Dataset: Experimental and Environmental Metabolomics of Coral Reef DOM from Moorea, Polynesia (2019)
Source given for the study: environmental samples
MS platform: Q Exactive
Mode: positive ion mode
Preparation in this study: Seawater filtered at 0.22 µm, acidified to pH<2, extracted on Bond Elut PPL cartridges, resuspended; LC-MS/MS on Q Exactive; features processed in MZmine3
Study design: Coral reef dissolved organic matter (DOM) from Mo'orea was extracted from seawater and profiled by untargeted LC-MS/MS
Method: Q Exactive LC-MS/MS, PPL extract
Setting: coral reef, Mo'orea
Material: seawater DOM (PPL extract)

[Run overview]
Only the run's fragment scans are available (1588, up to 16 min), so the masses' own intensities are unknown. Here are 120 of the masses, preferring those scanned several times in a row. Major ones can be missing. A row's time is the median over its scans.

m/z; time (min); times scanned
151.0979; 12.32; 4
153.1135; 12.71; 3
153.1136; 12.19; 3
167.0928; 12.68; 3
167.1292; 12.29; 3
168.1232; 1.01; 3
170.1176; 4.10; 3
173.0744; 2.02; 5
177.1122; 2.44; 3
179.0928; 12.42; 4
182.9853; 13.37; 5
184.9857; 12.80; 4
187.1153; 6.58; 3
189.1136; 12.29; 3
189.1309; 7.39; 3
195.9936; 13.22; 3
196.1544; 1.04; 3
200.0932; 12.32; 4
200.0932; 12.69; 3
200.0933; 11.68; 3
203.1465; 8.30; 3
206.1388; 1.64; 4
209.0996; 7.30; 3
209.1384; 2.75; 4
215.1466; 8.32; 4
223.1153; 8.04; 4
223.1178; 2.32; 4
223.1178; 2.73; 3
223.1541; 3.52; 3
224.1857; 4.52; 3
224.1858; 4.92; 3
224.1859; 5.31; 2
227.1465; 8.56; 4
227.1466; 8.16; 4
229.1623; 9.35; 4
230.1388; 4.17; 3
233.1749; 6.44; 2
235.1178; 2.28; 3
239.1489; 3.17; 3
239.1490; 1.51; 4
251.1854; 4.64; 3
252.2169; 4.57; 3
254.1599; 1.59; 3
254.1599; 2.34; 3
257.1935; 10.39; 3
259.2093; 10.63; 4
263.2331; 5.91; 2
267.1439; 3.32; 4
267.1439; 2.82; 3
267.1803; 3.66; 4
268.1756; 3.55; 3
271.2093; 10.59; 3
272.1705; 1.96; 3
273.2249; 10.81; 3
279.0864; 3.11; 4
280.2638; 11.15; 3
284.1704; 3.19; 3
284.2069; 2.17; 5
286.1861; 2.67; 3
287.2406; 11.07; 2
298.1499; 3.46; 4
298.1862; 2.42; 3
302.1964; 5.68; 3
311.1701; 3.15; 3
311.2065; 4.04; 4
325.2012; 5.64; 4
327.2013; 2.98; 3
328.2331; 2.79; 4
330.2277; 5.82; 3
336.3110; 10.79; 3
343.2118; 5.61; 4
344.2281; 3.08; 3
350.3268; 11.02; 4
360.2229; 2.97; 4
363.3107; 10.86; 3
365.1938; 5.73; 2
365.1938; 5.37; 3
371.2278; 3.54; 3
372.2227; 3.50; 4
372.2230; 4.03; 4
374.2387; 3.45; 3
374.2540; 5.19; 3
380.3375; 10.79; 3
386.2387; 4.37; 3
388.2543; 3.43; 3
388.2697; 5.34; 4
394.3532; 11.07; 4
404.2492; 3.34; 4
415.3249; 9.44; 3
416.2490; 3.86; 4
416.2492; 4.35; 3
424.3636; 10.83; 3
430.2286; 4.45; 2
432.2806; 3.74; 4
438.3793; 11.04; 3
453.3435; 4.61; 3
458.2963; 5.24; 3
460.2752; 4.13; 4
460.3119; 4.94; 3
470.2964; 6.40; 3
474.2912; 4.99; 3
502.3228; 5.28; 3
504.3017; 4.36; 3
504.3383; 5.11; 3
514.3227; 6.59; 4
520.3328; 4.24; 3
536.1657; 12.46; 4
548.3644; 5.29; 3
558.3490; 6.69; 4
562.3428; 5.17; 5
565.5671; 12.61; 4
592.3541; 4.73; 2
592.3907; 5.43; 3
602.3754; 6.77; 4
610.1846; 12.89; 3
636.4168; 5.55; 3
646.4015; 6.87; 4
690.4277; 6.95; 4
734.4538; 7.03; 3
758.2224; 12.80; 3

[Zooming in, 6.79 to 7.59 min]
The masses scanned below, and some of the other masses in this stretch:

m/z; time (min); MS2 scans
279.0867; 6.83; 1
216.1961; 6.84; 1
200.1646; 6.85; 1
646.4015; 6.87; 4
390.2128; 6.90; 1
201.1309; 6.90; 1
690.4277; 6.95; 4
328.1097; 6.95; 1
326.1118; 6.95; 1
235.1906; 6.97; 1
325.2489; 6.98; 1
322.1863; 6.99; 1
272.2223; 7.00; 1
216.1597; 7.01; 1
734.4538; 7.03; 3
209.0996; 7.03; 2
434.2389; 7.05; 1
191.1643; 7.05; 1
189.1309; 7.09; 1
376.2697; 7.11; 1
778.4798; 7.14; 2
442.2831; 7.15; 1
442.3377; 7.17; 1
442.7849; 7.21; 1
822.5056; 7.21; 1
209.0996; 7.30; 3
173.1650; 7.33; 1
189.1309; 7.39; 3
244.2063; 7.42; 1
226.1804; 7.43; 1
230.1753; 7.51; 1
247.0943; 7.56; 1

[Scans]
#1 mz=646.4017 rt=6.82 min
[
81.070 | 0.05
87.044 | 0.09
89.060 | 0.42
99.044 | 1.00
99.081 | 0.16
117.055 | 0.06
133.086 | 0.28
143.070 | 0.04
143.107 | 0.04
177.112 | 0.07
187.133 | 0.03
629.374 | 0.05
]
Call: Ion C29H60NO14+, likely [M+NH4]+ of C29H56O14; structure open. Estimated probability 0.99.
Peaks:
- 629.374 = C29H57O14+ loss of NH3
- 177.112 = C8H17O4+
- 143.107 = C8H15O2+
- 117.055 = C5H9O3+
- 99.081 = C6H11O+
- 99.044 = C5H7O2+
- 89.060 = C4H9O2+
- 87.044 = C4H7O2+
- 81.070 = C6H9+
Ranked candidates for C29H56O14 [M+NH4]+:
- C#CCOCCOCCOCCOCCOCCOCCOCCOCCOCCOCCOCCOCCOCCO, p=0.21
- none of these, p=0.79

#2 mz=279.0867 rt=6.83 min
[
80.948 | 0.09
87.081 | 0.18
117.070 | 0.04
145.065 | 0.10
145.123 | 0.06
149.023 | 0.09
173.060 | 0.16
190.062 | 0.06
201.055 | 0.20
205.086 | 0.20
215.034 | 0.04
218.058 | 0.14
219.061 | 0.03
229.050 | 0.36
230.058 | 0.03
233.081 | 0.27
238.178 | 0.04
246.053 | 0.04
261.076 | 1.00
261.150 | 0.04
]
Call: Ion C14H15O6+, likely [M+H]+ of C14H14O6; structure open. Estimated probability 0.97.
Peaks:
- 261.076 = C14H13O5+ loss of H2O
- 233.081 = C13H13O4+ loss of CH2O2
- 229.050 = C13H9O4+
- 218.058 = C12H10O4+•
- 215.034 = C12H7O4+
- 205.086 = C12H13O3+ loss of C2H2O3
- 201.055 = C12H9O3+ loss of C2H6O3
- 173.060 = C11H9O2+
- 149.023 = C8H5O3+
- 145.065 = C10H9O+
- 117.070 = C9H9+
Ranked candidates for C14H14O6 [M+H]+:
- COc1cc(C=CC(=O)C=CC(=O)O)cc(OC)c1O (in silico), p=0.05
- COc1cc(C=CC(=O)O)c(OC)cc1C=CC(=O)O, p=0.05
- COC(=O)C1Cc2ccc(OC)c(O)c2C(=O)C1=CO, p=0.03
- none of these, p=0.87

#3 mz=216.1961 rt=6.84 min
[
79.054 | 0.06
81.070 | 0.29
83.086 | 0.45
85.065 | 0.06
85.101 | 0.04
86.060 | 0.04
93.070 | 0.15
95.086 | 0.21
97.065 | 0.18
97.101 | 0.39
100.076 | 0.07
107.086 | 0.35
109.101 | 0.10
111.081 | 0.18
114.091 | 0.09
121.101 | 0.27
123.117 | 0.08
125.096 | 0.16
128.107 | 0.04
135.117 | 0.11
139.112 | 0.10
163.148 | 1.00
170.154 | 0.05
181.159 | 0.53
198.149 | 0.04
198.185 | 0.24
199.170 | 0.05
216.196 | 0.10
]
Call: The ion is C12H26NO2+. Estimated probability 1.00.
Peaks:
- 216.196 = precursor
- 199.170 = C12H23O2+ loss of NH3
- 198.185 = C12H24NO+ loss of H2O
- 181.159 = C12H21O+ loss of H2O + NH3
- 170.154 = C10H20NO+ loss of C2H6O
- 163.148 = C12H19+ loss of 2 H2O + NH3
- 139.112 = C9H15O+
- 135.117 = C10H15+
- 123.117 = C9H15+
- 121.101 = C9H13+
- 114.091 = C6H12NO+
- 111.081 = C7H11O+
- 109.101 = C8H13+
- 107.086 = C8H11+
- 100.076 = C5H10NO+
- 97.101 = C7H13+
- 97.065 = C6H9O+
- 95.086 = C7H11+
- 93.070 = C7H9+
- 85.101 = C6H13+
- 85.065 = C5H9O+
- 83.086 = C6H11+
- 81.070 = C6H9+
- 79.054 = C6H7+

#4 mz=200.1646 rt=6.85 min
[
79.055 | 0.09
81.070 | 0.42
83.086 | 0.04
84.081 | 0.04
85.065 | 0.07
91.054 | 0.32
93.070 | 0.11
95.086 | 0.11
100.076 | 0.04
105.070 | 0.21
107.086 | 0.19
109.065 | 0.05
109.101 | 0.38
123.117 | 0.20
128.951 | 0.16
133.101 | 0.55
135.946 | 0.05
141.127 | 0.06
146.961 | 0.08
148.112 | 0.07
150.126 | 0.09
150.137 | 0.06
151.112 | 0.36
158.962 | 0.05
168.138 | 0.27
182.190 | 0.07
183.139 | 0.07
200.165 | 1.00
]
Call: The ion is C11H22NO2+. Estimated probability 1.00.
Peaks:
- 200.165 = precursor
- 183.139 = C11H19O2+ loss of NH3
- 168.138 = C10H18NO+ loss of CH4O
- 151.112 = C10H15O+
- 148.112 = C10H14N+
- 141.127 = C9H17O+ loss of C2H5NO
- 123.117 = C9H15+ loss of C2H7NO2
- 109.101 = C8H13+ loss of C3H9NO2
- 109.065 = C7H9O+
- 107.086 = C8H11+
- 105.070 = C8H9+
- 100.076 = C5H10NO+
- 95.086 = C7H11+
- 93.070 = C7H9+
- 91.054 = C7H7+
- 85.065 = C5H9O+
- 84.081 = C5H10N+
- 83.086 = C6H11+
- 81.070 = C6H9+
- 79.055 = C6H7+

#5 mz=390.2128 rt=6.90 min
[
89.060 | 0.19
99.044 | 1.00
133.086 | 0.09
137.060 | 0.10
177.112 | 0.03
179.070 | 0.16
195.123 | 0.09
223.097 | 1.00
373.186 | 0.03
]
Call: Ion C18H32NO8+, likely [M+NH4]+ of C18H28O8; structure open. A better scan would help confirm this. Estimated probability 0.90.
Peaks:
- 195.123 = C8H19O5+
- 179.070 = C10H11O3+
- 137.060 = C8H9O2+
- 99.044 = C5H7O2+
- 89.060 = C4H9O2+

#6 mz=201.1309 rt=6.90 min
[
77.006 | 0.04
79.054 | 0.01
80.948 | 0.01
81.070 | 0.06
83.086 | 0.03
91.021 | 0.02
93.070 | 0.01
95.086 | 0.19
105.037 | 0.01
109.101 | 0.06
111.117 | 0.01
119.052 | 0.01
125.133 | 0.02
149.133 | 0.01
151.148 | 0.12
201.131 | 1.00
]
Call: The ion is C11H21OS+. Estimated probability 0.99.
Peaks:
- 201.131 = precursor
- 151.148 = C11H19+ loss of H2OS
- 149.133 = C11H17+
- 125.133 = C9H17+ loss of C2H4OS
- 111.117 = C8H15+ loss of C3H6OS
- 109.101 = C8H13+ loss of C3H8OS
- 95.086 = C7H11+
- 93.070 = C7H9+
- 91.021 = C3H7OS+
- 83.086 = C6H11+
- 81.070 = C6H9+
- 77.006 = C2H5OS+

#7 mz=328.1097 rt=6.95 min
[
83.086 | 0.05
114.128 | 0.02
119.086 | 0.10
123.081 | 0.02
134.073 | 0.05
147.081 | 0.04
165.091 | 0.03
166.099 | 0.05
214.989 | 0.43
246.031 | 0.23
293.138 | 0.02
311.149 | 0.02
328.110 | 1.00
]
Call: Ranked ion formulas (unconfirmed): C18H19NO3P+, score 0.65; C19H19ClNO2+, score 0.13. If right, neutral C18H18NO3P, [M+H]+. Under C18H19NO3P+: assigned ions: 246.031 C12H9NO3P+, 119.086 C9H11+, 83.086 C6H11+.

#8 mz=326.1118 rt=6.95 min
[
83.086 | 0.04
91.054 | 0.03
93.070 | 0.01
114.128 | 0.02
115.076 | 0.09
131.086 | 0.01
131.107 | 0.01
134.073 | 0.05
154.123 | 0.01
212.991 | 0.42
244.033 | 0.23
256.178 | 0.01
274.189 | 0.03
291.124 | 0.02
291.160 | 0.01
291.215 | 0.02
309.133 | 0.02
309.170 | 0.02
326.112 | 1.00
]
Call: Low-mass fragments fit 115.076 C6H11O2+, 114.128 C7H16N+, 91.054 C7H7+, 83.086 C6H11+. Ranked ion formulas (unconfirmed): C16H25BrNO+, score 0.13; C15H15F3N3O2+, score 0.10.

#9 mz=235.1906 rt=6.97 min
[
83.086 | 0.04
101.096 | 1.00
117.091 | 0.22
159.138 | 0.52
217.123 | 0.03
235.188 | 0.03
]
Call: Ion C12H27O4+, likely [M+H]+ of C12H26O4; structure open. Estimated probability 0.89.
Peaks:
- 235.188 = precursor
- 159.138 = C9H19O2+ loss of C3H8O2
- 117.091 = C6H13O2+
- 101.096 = C6H13O+

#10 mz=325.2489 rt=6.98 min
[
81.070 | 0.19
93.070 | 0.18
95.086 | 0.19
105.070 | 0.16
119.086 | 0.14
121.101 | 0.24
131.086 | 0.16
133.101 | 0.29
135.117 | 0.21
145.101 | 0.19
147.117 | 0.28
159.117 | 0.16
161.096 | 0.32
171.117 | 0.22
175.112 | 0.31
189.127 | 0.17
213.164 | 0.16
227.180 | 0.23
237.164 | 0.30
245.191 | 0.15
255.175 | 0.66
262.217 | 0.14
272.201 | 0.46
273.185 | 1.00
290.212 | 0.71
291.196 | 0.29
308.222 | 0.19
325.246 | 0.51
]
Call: Precursor loses NH3 to 308.222, H2O + NH3 to 290.212. Ranked ion formulas (unconfirmed): C18H33N2O3+, score 0.80. If right, neutral C18H32N2O3, [M+H]+. Under C18H33N2O3+: fragments: 308.222 C18H30NO3+, 290.212 C18H28NO2+, 272.201 C18H26NO+, 262.217 C17H28NO+, 245.191 C17H25O+, 227.180 C17H23+, 213.164 C16H21+, 175.112 C12H15O+, 171.117 C13H15+, 161.096 C11H13O+, 159.117 C12H15+, 147.117 C11H15+, 145.101 C11H13+, 135.117 C10H15+, 131.086 C10H11+, 121.101 C9H13+, 119.086 C9H11+, 105.070 C8H9+, 95.086 C7H11+, 93.070 C7H9+, 81.070 C6H9+.

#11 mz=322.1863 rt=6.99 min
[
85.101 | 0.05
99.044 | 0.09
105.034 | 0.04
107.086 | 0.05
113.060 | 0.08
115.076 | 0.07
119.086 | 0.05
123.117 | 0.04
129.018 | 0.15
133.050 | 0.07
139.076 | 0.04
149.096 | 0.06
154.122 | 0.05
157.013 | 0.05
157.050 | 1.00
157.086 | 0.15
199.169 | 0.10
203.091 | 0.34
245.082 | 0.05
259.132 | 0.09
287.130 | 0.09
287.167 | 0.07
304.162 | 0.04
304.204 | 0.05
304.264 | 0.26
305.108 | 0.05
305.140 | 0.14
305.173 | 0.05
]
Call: Ion C14H28NO7+, likely [M+NH4]+ of C14H24O7; structure open. Estimated probability 0.86.
Peaks:
- 203.091 = C9H15O5+
- 199.169 = C12H23O2+
- 157.086 = C8H13O3+
- 157.050 = C7H9O4+
- 157.013 = C6H5O5+
- 154.122 = C9H16NO+
- 149.096 = C10H13O+
- 139.076 = C8H11O2+
- 133.050 = C5H9O4+
- 129.018 = C5H5O4+
- 123.117 = C9H15+
- 119.086 = C9H11+
- 115.076 = C6H11O2+
- 113.060 = C6H9O2+
- 107.086 = C8H11+
- 105.034 = C7H5O+
- 99.044 = C5H7O2+
- 85.101 = C6H13+

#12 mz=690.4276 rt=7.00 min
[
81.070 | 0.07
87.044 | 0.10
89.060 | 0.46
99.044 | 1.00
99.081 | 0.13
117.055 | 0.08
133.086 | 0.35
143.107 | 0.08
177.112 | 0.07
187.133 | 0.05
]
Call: Ion C31H64NO15+, likely [M+NH4]+ of C31H60O15; structure open. Estimated probability 0.99.
Peaks:
- 187.133 = C10H19O3+
- 177.112 = C8H17O4+
- 143.107 = C8H15O2+
- 117.055 = C5H9O3+
- 99.081 = C6H11O+
- 99.044 = C5H7O2+
- 89.060 = C4H9O2+
- 87.044 = C4H7O2+
- 81.070 = C6H9+
Ranked candidates for C31H60O15 [M+NH4]+:
- C#CCOCCOCCOCCOCCOCCOCCOCCOCCOCCOCCOCCOCCOCCOCCO, p=0.19
- C=CC(=O)OCCOCCOCCOCCOCCOCCOCCOCCOCCOCCOCCOCCOCCOCC, p=0.06
- none of these, p=0.75

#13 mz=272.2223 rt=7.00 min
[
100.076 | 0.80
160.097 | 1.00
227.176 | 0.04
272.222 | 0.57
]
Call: Ion C15H30NO3+, likely [M+H]+ of C15H29NO3; structure open. Estimated probability 0.92.
Peaks:
- 272.222 = precursor
- 160.097 = C7H14NO3+
- 100.076 = C5H10NO+
Ranked candidates for C15H29NO3 [M+H]+:
- CCCCCCC(C)OC(=O)CCN1CCOCC1 (in silico), p=0.10
- none of these, p=0.90

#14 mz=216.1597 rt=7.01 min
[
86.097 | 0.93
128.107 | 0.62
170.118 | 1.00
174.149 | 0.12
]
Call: C11H21NO3, seen as [M+H]+; assigned to Ethyl 3-(N-butylacetamido)propionate, CCCCN(CCC(=O)OCC)C(C)=O. Estimated probability 0.96. Class: Carboxylic acids and derivatives.
Peaks:
- 174.149 = C9H20NO2+ loss of C2H2O
- 170.118 = C9H16NO2+ loss of C2H6O
- 128.107 = C7H14NO+ (piece *CN(CCCC)C(C)=O)
- 86.097 = C5H12N+
Ranked candidates for C11H21NO3 [M+H]+:
- Ethyl 3-(N-butylacetamido)propionate, CCCCN(CCC(=O)OCC)C(C)=O, p=0.96
- none of these, p=0.04

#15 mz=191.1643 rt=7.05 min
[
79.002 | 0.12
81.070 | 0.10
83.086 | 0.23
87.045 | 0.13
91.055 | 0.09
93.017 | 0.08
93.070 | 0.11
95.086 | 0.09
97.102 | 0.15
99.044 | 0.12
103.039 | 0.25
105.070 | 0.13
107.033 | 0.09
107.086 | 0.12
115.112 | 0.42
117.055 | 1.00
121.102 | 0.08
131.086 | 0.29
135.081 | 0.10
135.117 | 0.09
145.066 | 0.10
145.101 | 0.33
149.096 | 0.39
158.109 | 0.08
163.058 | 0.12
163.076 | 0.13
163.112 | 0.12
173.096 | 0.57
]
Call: Best ion formula, uncertain: C10H23O3+.

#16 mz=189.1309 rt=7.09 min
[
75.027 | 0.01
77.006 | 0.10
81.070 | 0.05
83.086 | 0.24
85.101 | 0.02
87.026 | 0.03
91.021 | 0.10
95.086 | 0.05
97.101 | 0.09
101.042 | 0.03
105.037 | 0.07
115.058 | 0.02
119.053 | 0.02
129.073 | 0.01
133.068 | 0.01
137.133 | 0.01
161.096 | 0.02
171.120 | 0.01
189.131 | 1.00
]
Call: Ion C10H21OS+, likely [M+H]+ of C10H20OS; structure open. Estimated probability 0.85.
Peaks:
- 189.131 = precursor
- 137.133 = C10H17+
- 133.068 = C6H13OS+ loss of C4H8
- 119.053 = C5H11OS+ loss of C5H10
- 115.058 = C6H11S+ loss of C4H10O
- 105.037 = C4H9OS+ loss of C6H12
- 101.042 = C5H9S+ loss of C5H12O
- 97.101 = C7H13+ loss of C3H8OS
- 95.086 = C7H11+
- 91.021 = C3H7OS+ loss of C7H14
- 87.026 = C4H7S+
- 85.101 = C6H13+
- 83.086 = C6H11+
- 81.070 = C6H9+
- 77.006 = C2H5OS+
Ranked candidates for C10H20OS [M+H]+:
- CCCCCCCCCC=S=O (in silico), p=0.14
- none of these, p=0.86

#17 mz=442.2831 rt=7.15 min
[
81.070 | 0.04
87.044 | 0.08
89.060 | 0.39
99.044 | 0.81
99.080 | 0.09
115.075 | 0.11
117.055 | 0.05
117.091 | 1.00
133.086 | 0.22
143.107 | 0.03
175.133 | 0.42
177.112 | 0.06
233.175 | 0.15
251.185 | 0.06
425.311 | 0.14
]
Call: Low-mass fragments fit 117.091 C6H13O2+, 117.055 C5H9O3+, 115.075 C6H11O2+, 99.080 C6H11O+, 99.044 C5H7O2+, 89.060 C4H9O2+, 87.044 C4H7O2+. Possible markers: 89.060 (polyethylene glycol unit).

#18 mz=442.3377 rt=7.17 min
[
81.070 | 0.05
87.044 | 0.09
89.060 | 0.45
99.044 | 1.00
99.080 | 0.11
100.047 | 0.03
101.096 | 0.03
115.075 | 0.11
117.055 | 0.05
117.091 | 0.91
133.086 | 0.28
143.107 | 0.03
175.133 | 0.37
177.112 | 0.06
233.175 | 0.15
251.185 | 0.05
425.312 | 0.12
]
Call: [M+NH4]+ of C21H44O8; a weak lead is PPG (7), CC(O)COC(C)COC(C)COC(C)COC(C)COC(C)COC(C)CO or something close to it. Estimated probability 0.56.
Peaks:
- 425.312 = C21H45O8+ loss of NH3
- 251.185 = C12H27O5+
- 233.175 = C12H25O4+
- 177.112 = C8H17O4+
- 175.133 = C9H19O3+
- 117.091 = C6H13O2+
- 117.055 = C5H9O3+
- 115.075 = C6H11O2+
- 99.080 = C6H11O+
- 99.044 = C5H7O2+
- 89.060 = C4H9O2+
- 87.044 = C4H7O2+
- 81.070 = C6H9+

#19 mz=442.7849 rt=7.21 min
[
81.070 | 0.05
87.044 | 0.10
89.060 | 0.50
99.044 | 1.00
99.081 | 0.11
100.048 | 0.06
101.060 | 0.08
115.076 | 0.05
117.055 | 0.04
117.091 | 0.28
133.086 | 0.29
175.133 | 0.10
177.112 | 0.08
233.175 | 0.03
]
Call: Low-mass fragments fit 117.091 C6H13O2+, 115.076 C6H11O2+, 101.060 C5H9O2+, 99.081 C6H11O+, 99.044 C5H7O2+, 89.060 C4H9O2+, 87.044 C4H7O2+. Possible markers: 89.060 (polyethylene glycol unit).

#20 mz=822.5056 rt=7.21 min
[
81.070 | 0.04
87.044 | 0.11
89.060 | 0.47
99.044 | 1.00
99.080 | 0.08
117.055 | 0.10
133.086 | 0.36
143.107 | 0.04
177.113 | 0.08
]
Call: Ion C37H76NO18+, likely [M+NH4]+ of C37H72O18; structure open. Estimated probability 0.90.
Peaks:
- 177.113 = C8H17O4+
- 117.055 = C5H9O3+
- 99.080 = C6H11O+
- 99.044 = C5H7O2+
- 89.060 = C4H9O2+
- 87.044 = C4H7O2+
- 81.070 = C6H9+

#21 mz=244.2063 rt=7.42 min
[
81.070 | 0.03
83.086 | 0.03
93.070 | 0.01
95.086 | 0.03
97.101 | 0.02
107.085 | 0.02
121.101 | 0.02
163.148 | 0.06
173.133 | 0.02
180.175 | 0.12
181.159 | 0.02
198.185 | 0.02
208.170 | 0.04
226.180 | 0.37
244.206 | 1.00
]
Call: The ion is C17H26N+. A better scan would help confirm this.

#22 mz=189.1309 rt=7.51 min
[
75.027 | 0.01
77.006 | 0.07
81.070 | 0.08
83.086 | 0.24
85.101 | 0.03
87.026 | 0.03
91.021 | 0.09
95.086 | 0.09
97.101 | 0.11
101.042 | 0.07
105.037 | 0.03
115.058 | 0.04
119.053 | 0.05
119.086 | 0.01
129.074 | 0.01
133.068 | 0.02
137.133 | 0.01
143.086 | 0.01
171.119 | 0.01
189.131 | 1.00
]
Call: Ion C10H21OS+, likely [M+H]+ of C10H20OS; structure open. Estimated probability 0.84.
Peaks:
- 189.131 = precursor
- 137.133 = C10H17+
- 133.068 = C6H13OS+ loss of C4H8
- 129.074 = C7H13S+ loss of C3H8O
- 119.053 = C5H11OS+ loss of C5H10
- 115.058 = C6H11S+ loss of C4H10O
- 105.037 = C4H9OS+ loss of C6H12
- 101.042 = C5H9S+ loss of C5H12O
- 97.101 = C7H13+ loss of C3H8OS
- 95.086 = C7H11+
- 91.021 = C3H7OS+ loss of C7H14
- 87.026 = C4H7S+
- 85.101 = C6H13+
- 83.086 = C6H11+
- 81.070 = C6H9+
- 77.006 = C2H5OS+
- 75.027 = C3H7S+
Ranked candidates for C10H20OS [M+H]+:
- CCCCCCCCCC=S=O (in silico), p=0.14
- none of these, p=0.86

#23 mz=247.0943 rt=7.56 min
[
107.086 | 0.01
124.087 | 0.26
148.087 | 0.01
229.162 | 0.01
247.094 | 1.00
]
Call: Best ion formula, uncertain: C12H16NaO4+. A better scan would help confirm this.

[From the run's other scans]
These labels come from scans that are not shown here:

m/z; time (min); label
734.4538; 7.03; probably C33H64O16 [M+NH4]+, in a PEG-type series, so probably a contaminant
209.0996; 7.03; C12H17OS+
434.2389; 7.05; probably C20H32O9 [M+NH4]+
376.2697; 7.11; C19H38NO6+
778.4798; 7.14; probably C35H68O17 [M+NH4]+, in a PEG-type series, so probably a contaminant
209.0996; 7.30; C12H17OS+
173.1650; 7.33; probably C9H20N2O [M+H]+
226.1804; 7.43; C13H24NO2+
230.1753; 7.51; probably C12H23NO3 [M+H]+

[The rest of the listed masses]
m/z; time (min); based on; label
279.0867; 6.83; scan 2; probably C14H14O6 [M+H]+
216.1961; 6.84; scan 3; C12H26NO2+
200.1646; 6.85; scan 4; C11H22NO2+
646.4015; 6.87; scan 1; probably C29H56O14 [M+NH4]+, in a PEG-type series, so probably a contaminant
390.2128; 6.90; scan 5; probably C18H28O8 [M+NH4]+
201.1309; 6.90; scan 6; C11H21OS+
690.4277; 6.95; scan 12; probably C31H60O15 [M+NH4]+, in a PEG-type series, so probably a contaminant
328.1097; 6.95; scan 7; unknown
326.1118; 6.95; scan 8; unknown
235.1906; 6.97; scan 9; probably C12H26O4 [M+H]+
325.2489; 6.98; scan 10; unknown
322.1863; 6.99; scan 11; probably C14H24O7 [M+NH4]+
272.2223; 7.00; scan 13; probably C15H29NO3 [M+H]+
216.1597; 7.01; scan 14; Ethyl 3-(N-butylacetamido)propionate, C11H21NO3 [M+H]+
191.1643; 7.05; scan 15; tentatively C10H23O3+
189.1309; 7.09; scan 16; probably C10H20OS [M+H]+
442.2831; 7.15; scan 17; unknown
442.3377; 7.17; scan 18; tentatively PPG (7) or an isomer, C21H44O8 [M+NH4]+, usually a lab contaminant
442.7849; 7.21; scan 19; unknown
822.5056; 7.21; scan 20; probably C37H72O18 [M+NH4]+, in a PEG-type series, so probably a contaminant
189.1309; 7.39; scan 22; probably C10H20OS [M+H]+
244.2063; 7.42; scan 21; probably C17H26N+
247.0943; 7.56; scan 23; tentatively C12H16NaO4+